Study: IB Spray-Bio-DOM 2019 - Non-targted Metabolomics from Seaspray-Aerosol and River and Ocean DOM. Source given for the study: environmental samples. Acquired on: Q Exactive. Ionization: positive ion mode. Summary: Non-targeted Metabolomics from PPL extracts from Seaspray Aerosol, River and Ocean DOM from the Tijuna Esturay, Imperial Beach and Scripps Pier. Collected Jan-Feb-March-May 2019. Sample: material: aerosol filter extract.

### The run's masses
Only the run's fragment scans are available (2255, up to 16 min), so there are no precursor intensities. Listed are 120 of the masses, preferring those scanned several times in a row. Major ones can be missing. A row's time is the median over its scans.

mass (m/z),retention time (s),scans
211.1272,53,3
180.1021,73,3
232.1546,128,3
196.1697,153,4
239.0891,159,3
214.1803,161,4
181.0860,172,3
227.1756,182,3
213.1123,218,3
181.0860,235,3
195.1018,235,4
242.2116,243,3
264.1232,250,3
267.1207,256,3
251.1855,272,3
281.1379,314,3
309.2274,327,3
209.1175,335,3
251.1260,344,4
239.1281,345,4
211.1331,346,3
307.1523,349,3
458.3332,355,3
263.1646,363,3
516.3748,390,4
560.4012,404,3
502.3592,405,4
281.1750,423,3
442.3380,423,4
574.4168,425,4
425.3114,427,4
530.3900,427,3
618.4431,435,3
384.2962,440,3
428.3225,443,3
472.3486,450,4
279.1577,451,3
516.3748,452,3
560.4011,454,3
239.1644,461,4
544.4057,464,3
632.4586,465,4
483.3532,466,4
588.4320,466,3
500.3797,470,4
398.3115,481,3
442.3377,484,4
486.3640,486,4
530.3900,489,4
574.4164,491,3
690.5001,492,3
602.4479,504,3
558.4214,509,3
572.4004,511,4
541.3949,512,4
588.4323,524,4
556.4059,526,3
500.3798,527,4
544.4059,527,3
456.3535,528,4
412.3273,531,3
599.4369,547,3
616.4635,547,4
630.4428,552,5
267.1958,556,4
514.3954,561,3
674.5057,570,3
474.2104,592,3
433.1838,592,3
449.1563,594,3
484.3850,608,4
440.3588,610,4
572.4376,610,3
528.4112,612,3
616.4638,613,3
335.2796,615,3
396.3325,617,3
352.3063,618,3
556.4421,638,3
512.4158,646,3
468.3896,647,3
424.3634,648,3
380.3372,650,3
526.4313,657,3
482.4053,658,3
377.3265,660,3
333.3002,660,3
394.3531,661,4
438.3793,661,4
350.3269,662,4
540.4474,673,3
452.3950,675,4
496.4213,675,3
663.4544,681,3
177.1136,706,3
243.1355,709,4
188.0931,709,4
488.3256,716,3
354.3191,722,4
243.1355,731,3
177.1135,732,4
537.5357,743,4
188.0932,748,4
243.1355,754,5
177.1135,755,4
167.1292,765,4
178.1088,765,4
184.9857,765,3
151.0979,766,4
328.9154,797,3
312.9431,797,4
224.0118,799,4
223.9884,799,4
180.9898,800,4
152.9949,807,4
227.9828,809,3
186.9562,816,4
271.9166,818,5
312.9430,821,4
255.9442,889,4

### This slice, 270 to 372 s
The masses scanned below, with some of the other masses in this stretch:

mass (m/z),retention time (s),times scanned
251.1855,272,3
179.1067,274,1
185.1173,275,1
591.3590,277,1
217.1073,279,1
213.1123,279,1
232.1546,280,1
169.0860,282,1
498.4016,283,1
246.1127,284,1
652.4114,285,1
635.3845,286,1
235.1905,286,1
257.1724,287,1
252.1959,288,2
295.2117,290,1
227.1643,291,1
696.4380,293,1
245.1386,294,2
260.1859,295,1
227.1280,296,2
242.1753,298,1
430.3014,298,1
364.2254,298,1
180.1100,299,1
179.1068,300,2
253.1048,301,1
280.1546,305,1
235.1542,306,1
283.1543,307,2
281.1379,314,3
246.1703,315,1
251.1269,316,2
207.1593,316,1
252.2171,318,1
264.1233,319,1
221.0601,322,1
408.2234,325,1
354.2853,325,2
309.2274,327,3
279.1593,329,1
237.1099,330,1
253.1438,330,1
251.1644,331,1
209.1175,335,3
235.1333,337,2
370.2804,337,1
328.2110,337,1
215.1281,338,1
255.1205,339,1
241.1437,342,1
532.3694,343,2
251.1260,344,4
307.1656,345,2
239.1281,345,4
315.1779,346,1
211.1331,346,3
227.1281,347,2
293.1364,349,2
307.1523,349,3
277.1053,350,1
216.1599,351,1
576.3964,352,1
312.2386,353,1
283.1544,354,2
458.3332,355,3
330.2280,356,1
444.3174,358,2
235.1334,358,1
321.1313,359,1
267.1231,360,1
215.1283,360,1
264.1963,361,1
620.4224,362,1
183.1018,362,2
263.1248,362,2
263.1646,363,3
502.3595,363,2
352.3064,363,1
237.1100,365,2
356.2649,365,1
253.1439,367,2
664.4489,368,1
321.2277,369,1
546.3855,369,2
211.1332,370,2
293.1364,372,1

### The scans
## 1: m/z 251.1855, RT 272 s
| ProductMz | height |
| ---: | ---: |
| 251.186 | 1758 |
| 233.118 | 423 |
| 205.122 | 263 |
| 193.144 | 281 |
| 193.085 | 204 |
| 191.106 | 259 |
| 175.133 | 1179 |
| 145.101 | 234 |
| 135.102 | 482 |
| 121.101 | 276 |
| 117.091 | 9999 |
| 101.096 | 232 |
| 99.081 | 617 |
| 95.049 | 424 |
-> C12H27O5+; most likely C12H26O5 as [M+H]+. No structure assigned. (p = 1.00). Likely class: Organooxygen compounds.
Annotated peaks:
251.186 = C12H27O5+ (precursor)
175.133 = C9H19O3+
135.102 = C6H15O3+
117.091 = C6H13O2+
99.081 = C6H11O+
95.049 = C6H7O+
Ranked candidates for C12H26O5 [M+H]+:
Tetrapropylene glycol, CC(O)COC(C)COC(C)COC(C)CO (0.17)
3-[3-[3-(3-hydroxypropoxy)propoxy]propoxy]propan-1-ol, OCCCOCCCOCCCOCCCO (0.07)
CC(O)COC(C)COCC(C)OCC(C)O (0.06)
CC(O)COCC(C)OC(C)COCC(C)O (0.04)
other (0.66)

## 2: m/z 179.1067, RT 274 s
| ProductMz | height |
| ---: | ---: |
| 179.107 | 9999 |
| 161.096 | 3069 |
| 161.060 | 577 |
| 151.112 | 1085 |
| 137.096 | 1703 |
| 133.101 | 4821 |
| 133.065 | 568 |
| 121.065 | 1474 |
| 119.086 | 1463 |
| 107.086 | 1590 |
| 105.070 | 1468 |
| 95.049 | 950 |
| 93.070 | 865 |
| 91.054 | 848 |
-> The ion is C11H15O2+. (p = 1.00).
Annotated peaks:
179.107 = C11H15O2+ (precursor)
161.096 = C11H13O+
151.112 = C10H15O+
137.096 = C9H13O+
133.101 = C10H13+
133.065 = C9H9O+
121.065 = C8H9O+
119.086 = C9H11+
107.086 = C8H11+
105.070 = C8H9+
95.049 = C6H7O+
93.070 = C7H9+
91.054 = C7H7+

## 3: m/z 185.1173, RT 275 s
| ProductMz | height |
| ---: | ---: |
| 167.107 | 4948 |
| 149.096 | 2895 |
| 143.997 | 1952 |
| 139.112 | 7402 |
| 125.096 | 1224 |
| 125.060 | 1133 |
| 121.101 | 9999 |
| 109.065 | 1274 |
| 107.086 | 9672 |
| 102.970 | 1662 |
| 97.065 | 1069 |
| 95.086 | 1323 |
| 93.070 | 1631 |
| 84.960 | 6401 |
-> C10H17O3+; most likely C10H16O3 as [M+H]+. No structure assigned. (p = 0.78).
Annotated peaks:
167.107 = C10H15O2+
149.096 = C10H13O+
139.112 = C9H15O+
125.096 = C8H13O+
125.060 = C7H9O2+
121.101 = C9H13+
109.065 = C7H9O+
107.086 = C8H11+
97.065 = C6H9O+
95.086 = C7H11+
93.070 = C7H9+

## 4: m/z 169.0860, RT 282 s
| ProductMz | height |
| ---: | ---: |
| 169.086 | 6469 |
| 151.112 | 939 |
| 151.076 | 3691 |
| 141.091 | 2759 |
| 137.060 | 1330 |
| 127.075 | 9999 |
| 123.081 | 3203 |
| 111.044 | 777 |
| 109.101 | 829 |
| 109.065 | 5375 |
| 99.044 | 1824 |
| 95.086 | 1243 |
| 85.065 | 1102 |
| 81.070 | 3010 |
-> The ion is C9H13O3+. This scan alone may not settle the call. (p = 0.98).
Annotated peaks:
169.086 = C9H13O3+ (precursor)
151.076 = C9H11O2+
141.091 = C8H13O2+
137.060 = C8H9O2+
127.075 = C7H11O2+
123.081 = C8H11O+
111.044 = C6H7O2+
109.065 = C7H9O+
99.044 = C5H7O2+
95.086 = C7H11+
85.065 = C5H9O+
81.070 = C6H9+

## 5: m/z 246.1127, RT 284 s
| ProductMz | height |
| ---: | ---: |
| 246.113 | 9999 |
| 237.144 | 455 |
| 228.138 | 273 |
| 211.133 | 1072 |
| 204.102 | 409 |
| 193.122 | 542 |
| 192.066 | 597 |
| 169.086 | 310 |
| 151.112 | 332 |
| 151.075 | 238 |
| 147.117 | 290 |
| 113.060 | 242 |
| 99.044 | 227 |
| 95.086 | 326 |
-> Best ion formula, uncertain: C14H16NO3+. (p = 0.59).
Annotated peaks:
246.113 = C14H16NO3+ (precursor)
204.102 = C12H14NO2+
192.066 = C10H10NO3+
169.086 = C9H13O3+
151.075 = C9H11O2+
147.117 = C11H15+
113.060 = C6H9O2+
99.044 = C5H7O2+
95.086 = C7H11+

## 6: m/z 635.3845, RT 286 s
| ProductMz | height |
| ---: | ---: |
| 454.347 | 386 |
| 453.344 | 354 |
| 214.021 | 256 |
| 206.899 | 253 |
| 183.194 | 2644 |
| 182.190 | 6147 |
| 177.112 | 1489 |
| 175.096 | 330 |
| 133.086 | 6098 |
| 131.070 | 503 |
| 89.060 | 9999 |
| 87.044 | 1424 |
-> [M+H]+ of C28H58O15, probably HO-PEG14-OH, OCCOCCOCCOCCOCCOCCOCCOCCOCCOCCOCCOCCOCCOCCO. (p = 0.79).
Annotated peaks:
177.112 = C8H17O4+ (piece *CCOCCOCCOCCO)
133.086 = C6H13O3+ (piece *CCOCCOCCO)
131.070 = C6H11O3+
89.060 = C4H9O2+ (piece *CCOCCO)
87.044 = C4H7O2+
Ranked candidates for C28H58O15 [M+H]+:
HO-PEG14-OH, OCCOCCOCCOCCOCCOCCOCCOCCOCCOCCOCCOCCOCCOCCO (0.79)
other (0.21)

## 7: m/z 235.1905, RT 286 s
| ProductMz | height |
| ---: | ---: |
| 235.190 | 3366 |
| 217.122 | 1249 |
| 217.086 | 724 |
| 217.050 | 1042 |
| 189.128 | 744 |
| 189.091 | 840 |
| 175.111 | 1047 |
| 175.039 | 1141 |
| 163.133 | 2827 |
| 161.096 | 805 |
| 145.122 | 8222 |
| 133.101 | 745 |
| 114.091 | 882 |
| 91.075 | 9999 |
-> C12H27O4+; most likely C12H26O4 as [M+H]+. No structure assigned. (p = 0.83).
Annotated peaks:
235.190 = C12H27O4+ (precursor)
163.133 = C8H19O3+
145.122 = C8H17O2+
133.101 = C10H13+
91.075 = C4H11O2+

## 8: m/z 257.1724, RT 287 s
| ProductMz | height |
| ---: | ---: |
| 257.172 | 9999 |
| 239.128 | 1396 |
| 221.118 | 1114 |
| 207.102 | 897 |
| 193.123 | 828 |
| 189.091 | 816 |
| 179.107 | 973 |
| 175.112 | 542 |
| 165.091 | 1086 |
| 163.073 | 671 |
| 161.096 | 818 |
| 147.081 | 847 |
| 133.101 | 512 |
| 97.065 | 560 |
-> Comes out with scan 7, and together they fit one molecule, C12H26O4, as [M+H]+ there and [M+Na]+ here. So this ion is probably C12H26NaO4+.

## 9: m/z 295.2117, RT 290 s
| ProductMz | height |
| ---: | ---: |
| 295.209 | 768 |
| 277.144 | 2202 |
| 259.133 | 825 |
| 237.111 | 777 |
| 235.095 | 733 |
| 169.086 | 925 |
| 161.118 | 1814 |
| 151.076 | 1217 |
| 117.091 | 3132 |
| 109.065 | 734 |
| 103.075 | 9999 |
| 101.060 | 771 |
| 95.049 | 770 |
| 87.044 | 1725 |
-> Best ion formula, uncertain: C14H31O6+. (p = 0.81).
Annotated peaks:
295.209 = C14H31O6+ (precursor)
161.118 = C8H17O3+
151.076 = C9H11O2+
117.091 = C6H13O2+
109.065 = C7H9O+
103.075 = C5H11O2+
101.060 = C5H9O2+
95.049 = C6H7O+
87.044 = C4H7O2+
Ranked candidates for C14H30O6 [M+H]+:
3,6,9,12,15,18-Hexaoxaicosane, CCOCCOCCOCCOCCOCCOCC (0.15)
CCOCC(O)COC(C)COC(C)COC(C)CO (0.04)
1,3-bis(1,3-dimethoxypropan-2-yloxy)-2-methylpropane, COCC(COC)OCC(C)COC(COC)COC (0.03)
other (0.78)

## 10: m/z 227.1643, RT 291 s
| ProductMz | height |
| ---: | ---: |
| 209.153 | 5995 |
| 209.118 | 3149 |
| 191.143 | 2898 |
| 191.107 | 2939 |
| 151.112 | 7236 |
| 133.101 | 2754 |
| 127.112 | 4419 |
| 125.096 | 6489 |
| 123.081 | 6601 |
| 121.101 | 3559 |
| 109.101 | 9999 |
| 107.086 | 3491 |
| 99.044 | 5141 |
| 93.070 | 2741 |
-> C13H23O3+; most likely C13H22O3 as [M+H]+. No structure assigned. (p = 0.87).
Annotated peaks:
191.143 = C13H19O+
151.112 = C10H15O+
133.101 = C10H13+
127.112 = C8H15O+
125.096 = C8H13O+
123.081 = C8H11O+
121.101 = C9H13+
109.101 = C8H13+
107.086 = C8H11+
99.044 = C5H7O2+
93.070 = C7H9+
Ranked candidates for C13H22O3 [M+H]+:
6,6-dimethyl-2,5,10-undecanetrione, CC(=O)CCCC(C)(C)C(=O)CCC(C)=O (0.19)
other (0.81)

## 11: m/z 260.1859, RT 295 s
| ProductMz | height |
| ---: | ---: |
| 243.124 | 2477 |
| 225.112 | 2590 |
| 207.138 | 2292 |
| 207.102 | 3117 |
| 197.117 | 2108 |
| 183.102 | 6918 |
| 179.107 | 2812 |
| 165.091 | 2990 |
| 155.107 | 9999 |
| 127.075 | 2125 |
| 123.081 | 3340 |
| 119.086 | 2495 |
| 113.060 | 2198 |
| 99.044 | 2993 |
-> Best ion formula, uncertain: C13H26NO4+. (p = 0.82).
Annotated peaks:
207.138 = C13H19O2+
197.117 = C11H17O3+
183.102 = C10H15O3+
179.107 = C11H15O2+
165.091 = C10H13O2+
155.107 = C9H15O2+
127.075 = C7H11O2+
123.081 = C8H11O+
119.086 = C9H11+
113.060 = C6H9O2+
99.044 = C5H7O2+

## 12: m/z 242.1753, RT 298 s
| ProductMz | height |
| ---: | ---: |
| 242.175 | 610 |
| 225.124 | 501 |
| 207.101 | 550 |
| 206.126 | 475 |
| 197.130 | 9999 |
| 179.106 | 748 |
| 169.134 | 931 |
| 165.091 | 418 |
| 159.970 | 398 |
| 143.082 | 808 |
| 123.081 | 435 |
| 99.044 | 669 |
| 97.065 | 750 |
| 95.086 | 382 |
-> The ion is C13H24NO3+. This scan alone may not settle the call. Much of the strong signal is not assigned to this ion.

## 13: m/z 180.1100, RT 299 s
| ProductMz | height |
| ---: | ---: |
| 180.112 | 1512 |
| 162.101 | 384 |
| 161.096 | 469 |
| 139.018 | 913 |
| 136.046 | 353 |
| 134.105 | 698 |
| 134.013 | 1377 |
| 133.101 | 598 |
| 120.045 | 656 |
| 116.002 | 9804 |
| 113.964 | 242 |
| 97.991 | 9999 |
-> Best ion formula, uncertain: C11H15O2+. What was isolated is the M+1 isotope of that ion.

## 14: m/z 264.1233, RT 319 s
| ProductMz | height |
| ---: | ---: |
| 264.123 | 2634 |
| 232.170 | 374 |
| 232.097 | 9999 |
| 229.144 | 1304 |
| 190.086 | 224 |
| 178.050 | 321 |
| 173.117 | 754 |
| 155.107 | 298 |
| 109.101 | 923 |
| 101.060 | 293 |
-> C14H18NO4+; most likely C14H17NO4 as [M+H]+. No structure assigned. (p = 0.75).
Annotated peaks:
264.123 = C14H18NO4+ (precursor)
232.097 = C13H14NO3+
109.101 = C8H13+

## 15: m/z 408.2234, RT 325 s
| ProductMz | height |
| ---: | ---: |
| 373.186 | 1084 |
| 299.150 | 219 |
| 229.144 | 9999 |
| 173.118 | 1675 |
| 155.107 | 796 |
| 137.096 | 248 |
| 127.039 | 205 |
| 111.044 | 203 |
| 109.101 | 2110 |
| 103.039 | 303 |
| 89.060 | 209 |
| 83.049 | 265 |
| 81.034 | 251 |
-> Formula candidates: C18H34NO9+ 0.88. If right, neutral C18H30O9, [M+NH4]+. Assuming C18H34NO9+: assigned ions: 373.186 C18H29O8+, 229.144 C12H21O4+, 173.118 C9H17O3+, 155.107 C9H15O2+, 109.101 C8H13+. Precursor loses H2O + NH3 to 373.186.

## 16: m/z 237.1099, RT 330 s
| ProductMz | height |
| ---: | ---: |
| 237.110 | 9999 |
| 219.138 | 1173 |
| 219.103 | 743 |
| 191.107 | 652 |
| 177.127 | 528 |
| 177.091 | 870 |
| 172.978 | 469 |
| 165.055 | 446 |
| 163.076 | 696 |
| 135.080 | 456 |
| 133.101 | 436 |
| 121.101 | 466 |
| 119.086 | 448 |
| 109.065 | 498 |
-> C11H18NaO4+; most likely C11H18O4 as [M+Na]+. No structure assigned. This ion alone may not settle the call. (p = 0.87).
Annotated peaks:
237.110 = C11H18NaO4+ (precursor)
177.091 = C11H13O2+
163.076 = C10H11O2+
135.080 = C9H11O+
133.101 = C10H13+
121.101 = C9H13+
119.086 = C9H11+
109.065 = C7H9O+

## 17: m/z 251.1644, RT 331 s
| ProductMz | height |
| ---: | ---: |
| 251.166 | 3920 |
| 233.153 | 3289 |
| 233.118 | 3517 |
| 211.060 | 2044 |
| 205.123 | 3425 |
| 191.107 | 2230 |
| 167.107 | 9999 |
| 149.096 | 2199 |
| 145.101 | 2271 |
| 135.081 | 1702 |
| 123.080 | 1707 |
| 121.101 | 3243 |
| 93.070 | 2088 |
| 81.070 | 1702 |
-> C15H23O3+; most likely C15H22O3 as [M+H]+. No structure assigned. This scan alone may not settle the call. (p = 0.75).
Annotated peaks:
251.166 = C15H23O3+ (precursor)
233.153 = C15H21O2+
205.123 = C13H17O2+
191.107 = C12H15O2+
167.107 = C10H15O2+
149.096 = C10H13O+
145.101 = C11H13+
135.081 = C9H11O+
123.080 = C8H11O+
121.101 = C9H13+
93.070 = C7H9+
81.070 = C6H9+

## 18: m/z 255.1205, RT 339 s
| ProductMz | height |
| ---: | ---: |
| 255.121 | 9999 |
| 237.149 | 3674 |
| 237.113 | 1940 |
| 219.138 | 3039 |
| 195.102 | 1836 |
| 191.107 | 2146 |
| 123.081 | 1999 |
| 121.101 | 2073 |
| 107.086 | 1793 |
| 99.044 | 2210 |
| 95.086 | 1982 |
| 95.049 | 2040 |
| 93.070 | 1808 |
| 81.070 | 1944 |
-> Best ion formula, uncertain: C11H20NaO5+. This ion alone may not settle the call. (p = 0.77).
Annotated peaks:
255.121 = C11H20NaO5+ (precursor)
195.102 = C11H15O3+
123.081 = C8H11O+
121.101 = C9H13+
107.086 = C8H11+
99.044 = C5H7O2+
95.086 = C7H11+
95.049 = C6H7O+
93.070 = C7H9+
81.070 = C6H9+

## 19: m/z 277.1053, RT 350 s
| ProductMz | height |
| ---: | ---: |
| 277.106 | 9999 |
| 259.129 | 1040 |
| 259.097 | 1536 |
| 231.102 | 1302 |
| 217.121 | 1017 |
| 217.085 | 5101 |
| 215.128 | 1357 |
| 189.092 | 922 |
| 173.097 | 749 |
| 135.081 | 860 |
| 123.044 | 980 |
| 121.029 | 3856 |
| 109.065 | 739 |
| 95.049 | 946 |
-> Best ion formula, uncertain: C13H18NaO5+. (p = 0.57).
Annotated peaks:
277.106 = C13H18NaO5+ (precursor)
217.085 = C11H14NaO3+
189.092 = C12H13O2+
173.097 = C12H13O+
135.081 = C9H11O+
123.044 = C7H7O2+
121.029 = C7H5O2+
109.065 = C7H9O+
95.049 = C6H7O+

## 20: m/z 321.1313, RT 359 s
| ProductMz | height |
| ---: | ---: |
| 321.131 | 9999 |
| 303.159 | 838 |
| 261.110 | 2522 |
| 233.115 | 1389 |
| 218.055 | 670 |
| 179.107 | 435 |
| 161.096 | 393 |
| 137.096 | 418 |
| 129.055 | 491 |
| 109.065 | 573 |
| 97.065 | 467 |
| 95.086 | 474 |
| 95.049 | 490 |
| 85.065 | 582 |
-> Best ion formula, uncertain: C15H22NaO6+. (p = 0.89).
Annotated peaks:
321.131 = C15H22NaO6+ (precursor)
261.110 = C13H18NaO4+
233.115 = C12H18NaO3+
218.055 = C10H11NaO4+•
179.107 = C11H15O2+
161.096 = C11H13O+
137.096 = C9H13O+
129.055 = C6H9O3+
109.065 = C7H9O+
97.065 = C6H9O+
95.086 = C7H11+
95.049 = C6H7O+
85.065 = C5H9O+

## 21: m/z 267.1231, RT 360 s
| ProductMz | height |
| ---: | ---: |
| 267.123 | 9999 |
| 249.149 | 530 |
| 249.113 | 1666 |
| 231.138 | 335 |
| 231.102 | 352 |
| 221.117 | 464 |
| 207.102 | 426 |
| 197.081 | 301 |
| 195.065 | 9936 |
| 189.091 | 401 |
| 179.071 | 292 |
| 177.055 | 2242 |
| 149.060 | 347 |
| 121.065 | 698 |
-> The ion is C14H19O5+. (p = 1.00).
Annotated peaks:
267.123 = C14H19O5+ (precursor)
249.113 = C14H17O4+
221.117 = C13H17O3+
207.102 = C12H15O3+
195.065 = C10H11O4+
189.091 = C12H13O2+
177.055 = C10H9O3+
121.065 = C8H9O+

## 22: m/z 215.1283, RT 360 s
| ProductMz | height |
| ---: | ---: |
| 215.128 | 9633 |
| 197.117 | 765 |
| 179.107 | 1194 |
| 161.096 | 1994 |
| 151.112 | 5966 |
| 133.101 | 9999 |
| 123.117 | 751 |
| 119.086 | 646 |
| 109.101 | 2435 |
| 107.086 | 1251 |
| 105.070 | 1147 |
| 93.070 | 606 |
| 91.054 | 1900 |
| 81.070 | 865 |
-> C11H18O4, [M+H]+: 2-Undecenedioic acid or an isomer (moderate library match). O=C(O)C=CCCCCCCCC(=O)O Shorthand FA 11:2;O2.
Annotated peaks:
215.128 = C11H19O4+ (precursor)
151.112 = C10H15O+
133.101 = C10H13+
123.117 = C9H15+
109.101 = C8H13+
107.086 = C8H11+
105.070 = C8H9+
93.070 = C7H9+
91.054 = C7H7+
81.070 = C6H9+

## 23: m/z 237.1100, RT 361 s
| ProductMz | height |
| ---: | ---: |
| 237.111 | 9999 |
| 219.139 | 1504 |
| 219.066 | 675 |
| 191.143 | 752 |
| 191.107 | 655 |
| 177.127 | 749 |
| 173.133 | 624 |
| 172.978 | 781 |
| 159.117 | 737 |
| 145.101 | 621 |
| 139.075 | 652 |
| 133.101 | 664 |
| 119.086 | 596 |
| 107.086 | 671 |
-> Elutes with scan 22, and together they fit one molecule, C11H18O4, as [M+H]+ there and [M+Na]+ here. That would make the ion C11H18NaO4+.
Annotated peaks:
237.111 = C11H18NaO4+ (precursor)
145.101 = C11H13+
139.075 = C8H11O2+
133.101 = C10H13+
119.086 = C9H11+
107.086 = C8H11+

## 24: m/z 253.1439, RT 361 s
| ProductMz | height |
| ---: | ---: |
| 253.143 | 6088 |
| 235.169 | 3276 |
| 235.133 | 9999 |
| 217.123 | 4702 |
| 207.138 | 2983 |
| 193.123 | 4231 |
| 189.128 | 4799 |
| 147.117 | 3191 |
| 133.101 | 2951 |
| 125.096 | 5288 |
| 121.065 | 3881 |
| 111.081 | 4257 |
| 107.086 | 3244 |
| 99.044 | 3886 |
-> C14H21O4+; most likely C14H20O4 as [M+H]+. No structure assigned. (p = 0.81).
Annotated peaks:
253.143 = C14H21O4+ (precursor)
235.133 = C14H19O3+
217.123 = C14H17O2+
207.138 = C13H19O2+
193.123 = C12H17O2+
189.128 = C13H17O+
147.117 = C11H15+
133.101 = C10H13+
125.096 = C8H13O+
121.065 = C8H9O+
111.081 = C7H11O+
107.086 = C8H11+
99.044 = C5H7O2+

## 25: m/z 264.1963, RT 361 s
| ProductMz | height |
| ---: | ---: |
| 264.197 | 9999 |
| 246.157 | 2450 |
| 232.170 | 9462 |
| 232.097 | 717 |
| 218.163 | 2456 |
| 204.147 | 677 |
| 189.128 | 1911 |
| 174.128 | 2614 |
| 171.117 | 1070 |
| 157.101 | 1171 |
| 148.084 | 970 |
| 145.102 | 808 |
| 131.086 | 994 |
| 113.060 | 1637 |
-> C16H26NO2+; most likely C16H25NO2 as [M+H]+. No structure assigned. (p = 0.82).
Annotated peaks:
264.197 = C16H26NO2+ (precursor)
232.170 = C15H22NO+
189.128 = C13H17O+
174.128 = C12H16N+
171.117 = C13H15+
145.102 = C11H13+
131.086 = C10H11+
113.060 = C6H9O2+

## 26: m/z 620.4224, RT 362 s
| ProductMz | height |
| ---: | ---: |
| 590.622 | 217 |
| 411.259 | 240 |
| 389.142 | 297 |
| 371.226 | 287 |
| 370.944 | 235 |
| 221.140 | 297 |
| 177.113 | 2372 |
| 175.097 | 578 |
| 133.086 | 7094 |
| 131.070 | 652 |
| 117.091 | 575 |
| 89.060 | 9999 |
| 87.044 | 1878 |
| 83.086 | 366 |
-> Best ion formula, uncertain: C28H62NO13+. (p = 0.51).
Annotated peaks:
177.113 = C8H17O4+
175.097 = C8H15O4+
133.086 = C6H13O3+
131.070 = C6H11O3+
117.091 = C6H13O2+
89.060 = C4H9O2+
87.044 = C4H7O2+

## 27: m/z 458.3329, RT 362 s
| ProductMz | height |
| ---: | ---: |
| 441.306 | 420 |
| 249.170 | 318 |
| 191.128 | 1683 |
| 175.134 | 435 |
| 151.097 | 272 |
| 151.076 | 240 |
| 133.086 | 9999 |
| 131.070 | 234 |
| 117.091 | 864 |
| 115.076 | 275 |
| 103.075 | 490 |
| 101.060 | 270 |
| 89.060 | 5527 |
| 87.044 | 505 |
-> C21H48NO9+; most likely C21H44O9 as [M+NH4]+. No structure assigned. (p = 0.95). Likely class: Organooxygen compounds.
Annotated peaks:
441.306 = C21H45O9+
191.128 = C9H19O4+
175.134 = C9H19O3+
133.086 = C6H13O3+
117.091 = C6H13O2+
103.075 = C5H11O2+
89.060 = C4H9O2+
87.044 = C4H7O2+
Ranked candidates for C21H44O9 [M+NH4]+:
CC(CO)OCC(C)OCC(C)OCC(C)OCC(C)OCCOCCOCCO (in silico) (0.09)
CC(O)COC(C)COC(C)COC(C)COC(C)COCCOCCOCCO (in silico) (0.04)
other (0.87)

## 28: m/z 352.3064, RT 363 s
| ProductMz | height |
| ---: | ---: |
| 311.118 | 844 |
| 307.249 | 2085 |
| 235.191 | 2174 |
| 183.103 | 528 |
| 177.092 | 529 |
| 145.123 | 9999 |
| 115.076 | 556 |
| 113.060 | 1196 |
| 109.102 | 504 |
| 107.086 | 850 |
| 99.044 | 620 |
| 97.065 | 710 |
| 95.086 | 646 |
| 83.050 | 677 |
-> Precursor loses C2H7N to 307.249. Fragments with one fitting formula: 145.123 C8H17O2+, 115.076 C6H11O2+, 113.060 C6H9O2+, 99.044 C5H7O2+, 97.065 C6H9O+, 95.086 C7H11+, 83.050 C5H7O+.

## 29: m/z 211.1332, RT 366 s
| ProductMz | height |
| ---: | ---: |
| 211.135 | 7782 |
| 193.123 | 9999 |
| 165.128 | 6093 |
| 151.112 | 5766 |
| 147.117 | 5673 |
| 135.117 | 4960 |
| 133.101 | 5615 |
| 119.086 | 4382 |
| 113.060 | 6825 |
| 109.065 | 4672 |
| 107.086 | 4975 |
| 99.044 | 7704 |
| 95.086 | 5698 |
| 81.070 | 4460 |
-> C12H19O3+; most likely C12H18O3 as [M+H]+. No structure assigned. (p = 0.76).
Annotated peaks:
211.135 = C12H19O3+ (precursor)
193.123 = C12H17O2+
165.128 = C11H17O+
151.112 = C10H15O+
147.117 = C11H15+
135.117 = C10H15+
133.101 = C10H13+
119.086 = C9H11+
113.060 = C6H9O2+
109.065 = C7H9O+
107.086 = C8H11+
99.044 = C5H7O2+
95.086 = C7H11+
81.070 = C6H9+

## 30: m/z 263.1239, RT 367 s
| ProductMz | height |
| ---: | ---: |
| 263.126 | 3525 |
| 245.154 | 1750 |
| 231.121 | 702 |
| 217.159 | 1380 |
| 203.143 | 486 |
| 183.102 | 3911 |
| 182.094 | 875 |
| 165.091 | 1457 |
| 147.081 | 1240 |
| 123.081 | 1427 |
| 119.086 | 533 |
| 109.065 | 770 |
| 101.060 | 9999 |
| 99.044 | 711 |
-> Best ion formula, uncertain: C10H19N2O6+. This spectrum alone may not be enough to confirm it. (p = 0.72).
Annotated peaks:
263.126 = C10H19N2O6+ (precursor)
123.081 = C8H11O+
119.086 = C9H11+
109.065 = C7H9O+
101.060 = C5H9O2+
99.044 = C5H7O2+

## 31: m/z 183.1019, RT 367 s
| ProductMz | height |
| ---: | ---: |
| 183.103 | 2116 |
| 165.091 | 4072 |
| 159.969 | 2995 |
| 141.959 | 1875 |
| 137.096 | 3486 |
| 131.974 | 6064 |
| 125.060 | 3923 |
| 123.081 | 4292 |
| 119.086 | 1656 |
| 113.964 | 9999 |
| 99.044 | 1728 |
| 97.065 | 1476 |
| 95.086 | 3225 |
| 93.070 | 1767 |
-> C10H15O3+; most likely C10H14O3 as [M+H]+. No structure assigned. (p = 0.79).
Annotated peaks:
183.103 = C10H15O3+ (precursor)
165.091 = C10H13O2+
137.096 = C9H13O+
125.060 = C7H9O2+
123.081 = C8H11O+
119.086 = C9H11+
99.044 = C5H7O2+
97.065 = C6H9O+
95.086 = C7H11+
93.070 = C7H9+

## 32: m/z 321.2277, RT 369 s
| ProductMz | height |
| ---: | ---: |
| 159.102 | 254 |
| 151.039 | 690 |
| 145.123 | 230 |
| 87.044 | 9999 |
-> C16H33O6+; most likely C16H32O6 as [M+H]+. No structure assigned. (p = 0.84).
Annotated peaks:
87.044 = C4H7O2+

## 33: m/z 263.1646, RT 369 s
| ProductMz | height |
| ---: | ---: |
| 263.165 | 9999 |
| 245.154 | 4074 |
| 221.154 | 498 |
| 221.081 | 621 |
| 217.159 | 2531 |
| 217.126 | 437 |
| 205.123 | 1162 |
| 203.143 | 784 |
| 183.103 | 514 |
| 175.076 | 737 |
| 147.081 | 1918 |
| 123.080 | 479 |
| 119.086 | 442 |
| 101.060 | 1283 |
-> The ion is C16H23O3+. (p = 1.00).
Annotated peaks:
263.165 = C16H23O3+ (precursor)
245.154 = C16H21O2+
221.154 = C14H21O2+
217.159 = C15H21O+
205.123 = C13H17O2+
203.143 = C14H19O+
183.103 = C10H15O3+
175.076 = C11H11O2+
147.081 = C10H11O+
123.080 = C8H11O+
119.086 = C9H11+
101.060 = C5H9O2+

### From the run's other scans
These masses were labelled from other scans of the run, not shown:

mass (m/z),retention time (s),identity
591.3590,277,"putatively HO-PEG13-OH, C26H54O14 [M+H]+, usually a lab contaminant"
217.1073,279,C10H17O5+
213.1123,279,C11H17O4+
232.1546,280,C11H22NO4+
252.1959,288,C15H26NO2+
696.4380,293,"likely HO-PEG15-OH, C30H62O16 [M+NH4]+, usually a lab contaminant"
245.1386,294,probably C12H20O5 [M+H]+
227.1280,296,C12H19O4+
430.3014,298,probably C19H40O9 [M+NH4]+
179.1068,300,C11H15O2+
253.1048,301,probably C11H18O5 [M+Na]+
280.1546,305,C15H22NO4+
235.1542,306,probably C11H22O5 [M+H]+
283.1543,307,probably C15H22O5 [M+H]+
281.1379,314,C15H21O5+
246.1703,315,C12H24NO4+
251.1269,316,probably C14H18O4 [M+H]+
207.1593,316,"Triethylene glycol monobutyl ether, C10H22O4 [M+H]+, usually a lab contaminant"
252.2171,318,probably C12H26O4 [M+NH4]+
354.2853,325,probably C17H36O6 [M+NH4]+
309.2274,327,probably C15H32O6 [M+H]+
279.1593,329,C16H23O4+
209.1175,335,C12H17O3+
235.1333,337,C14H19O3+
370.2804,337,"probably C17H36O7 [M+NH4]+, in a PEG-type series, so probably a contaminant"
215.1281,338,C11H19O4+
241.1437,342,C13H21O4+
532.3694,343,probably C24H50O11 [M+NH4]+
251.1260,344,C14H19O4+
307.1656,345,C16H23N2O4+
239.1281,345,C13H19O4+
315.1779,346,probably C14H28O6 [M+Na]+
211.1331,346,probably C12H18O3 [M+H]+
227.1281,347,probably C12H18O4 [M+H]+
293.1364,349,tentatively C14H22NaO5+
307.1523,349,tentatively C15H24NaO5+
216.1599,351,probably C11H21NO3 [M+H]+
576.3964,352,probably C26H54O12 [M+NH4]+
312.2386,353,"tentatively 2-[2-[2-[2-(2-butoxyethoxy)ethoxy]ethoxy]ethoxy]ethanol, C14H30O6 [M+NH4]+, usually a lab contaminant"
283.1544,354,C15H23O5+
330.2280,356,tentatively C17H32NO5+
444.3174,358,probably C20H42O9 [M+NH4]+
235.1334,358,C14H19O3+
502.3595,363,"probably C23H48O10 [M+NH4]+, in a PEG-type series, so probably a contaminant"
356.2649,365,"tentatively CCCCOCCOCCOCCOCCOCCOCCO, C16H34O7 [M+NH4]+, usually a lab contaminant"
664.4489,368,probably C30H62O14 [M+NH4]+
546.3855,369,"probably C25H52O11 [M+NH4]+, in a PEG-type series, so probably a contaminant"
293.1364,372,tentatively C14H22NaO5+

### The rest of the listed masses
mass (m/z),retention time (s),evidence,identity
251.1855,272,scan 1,probably C12H26O5 [M+H]+
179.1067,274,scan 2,C11H15O2+
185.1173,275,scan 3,probably C10H16O3 [M+H]+
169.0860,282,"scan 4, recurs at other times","probably C9H13O3+ (perhaps background, or a peak's tail)"
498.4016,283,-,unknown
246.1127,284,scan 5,tentatively C14H16NO3+
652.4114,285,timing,"probably [M+NH4]+ of the molecule that gives 635.3845 (likely HO-PEG14-OH), usually a lab contaminant"
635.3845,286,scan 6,"likely HO-PEG14-OH, C28H58O15 [M+H]+, usually a lab contaminant"
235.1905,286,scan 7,probably C12H26O4 [M+H]+
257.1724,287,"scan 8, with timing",probably [M+Na]+ of the molecule that gives 235.1905 (C12H26O4)
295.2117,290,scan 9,tentatively C14H31O6+
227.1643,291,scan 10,probably C13H22O3 [M+H]+
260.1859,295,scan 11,tentatively C13H26NO4+
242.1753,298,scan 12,probably C13H24NO3+ (the spectrum may be mixed)
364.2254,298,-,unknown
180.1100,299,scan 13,perhaps an isotope peak of C11H15O2+
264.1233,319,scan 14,probably C14H17NO4 [M+H]+
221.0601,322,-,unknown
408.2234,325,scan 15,unknown
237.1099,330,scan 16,probably C11H18O4 [M+Na]+
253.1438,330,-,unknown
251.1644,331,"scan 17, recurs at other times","probably C15H22O3 [M+H]+ (perhaps background, or a peak's tail)"
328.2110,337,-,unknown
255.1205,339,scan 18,tentatively C11H20NaO5+
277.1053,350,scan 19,tentatively C13H18NaO5+
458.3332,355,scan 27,"probably C21H44O9 [M+NH4]+, in a PEG-type series, so probably a contaminant"
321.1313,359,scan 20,tentatively C15H22NaO6+
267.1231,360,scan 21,C14H19O5+
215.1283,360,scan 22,"tentatively 2-Undecenedioic acid or an isomer, C11H18O4 [M+H]+"
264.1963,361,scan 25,probably C16H25NO2 [M+H]+
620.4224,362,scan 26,tentatively C28H62NO13+
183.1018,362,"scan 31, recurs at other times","probably C10H14O3 [M+H]+ (perhaps background, or a peak's tail)"
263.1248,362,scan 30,tentatively C10H19N2O6+
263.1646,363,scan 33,C16H23O3+
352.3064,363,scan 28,unknown
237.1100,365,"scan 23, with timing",probably [M+Na]+ of the molecule that gives 215.1283 (tentatively 2-Undecenedioic acid or an isomer)
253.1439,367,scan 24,probably C14H20O4 [M+H]+
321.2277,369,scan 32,probably C16H32O6 [M+H]+
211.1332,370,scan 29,probably C12H18O3 [M+H]+

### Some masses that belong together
- At 286 s, 2 masses probably come from one molecule, likely HO-PEG14-OH (C28H58O15), usually a lab contaminant: 635.3845 [M+H]+ and 652.4114 [M+NH4]+.
- At 286 s, 2 masses probably come from one molecule, C12H26O4: 235.1905 [M+H]+ and 257.1724 [M+Na]+.
- At 360 s, 2 masses probably come from one molecule, tentatively 2-Undecenedioic acid or an isomer (C11H18O4): 215.1283 [M+H]+ and 237.1100 [M+Na]+.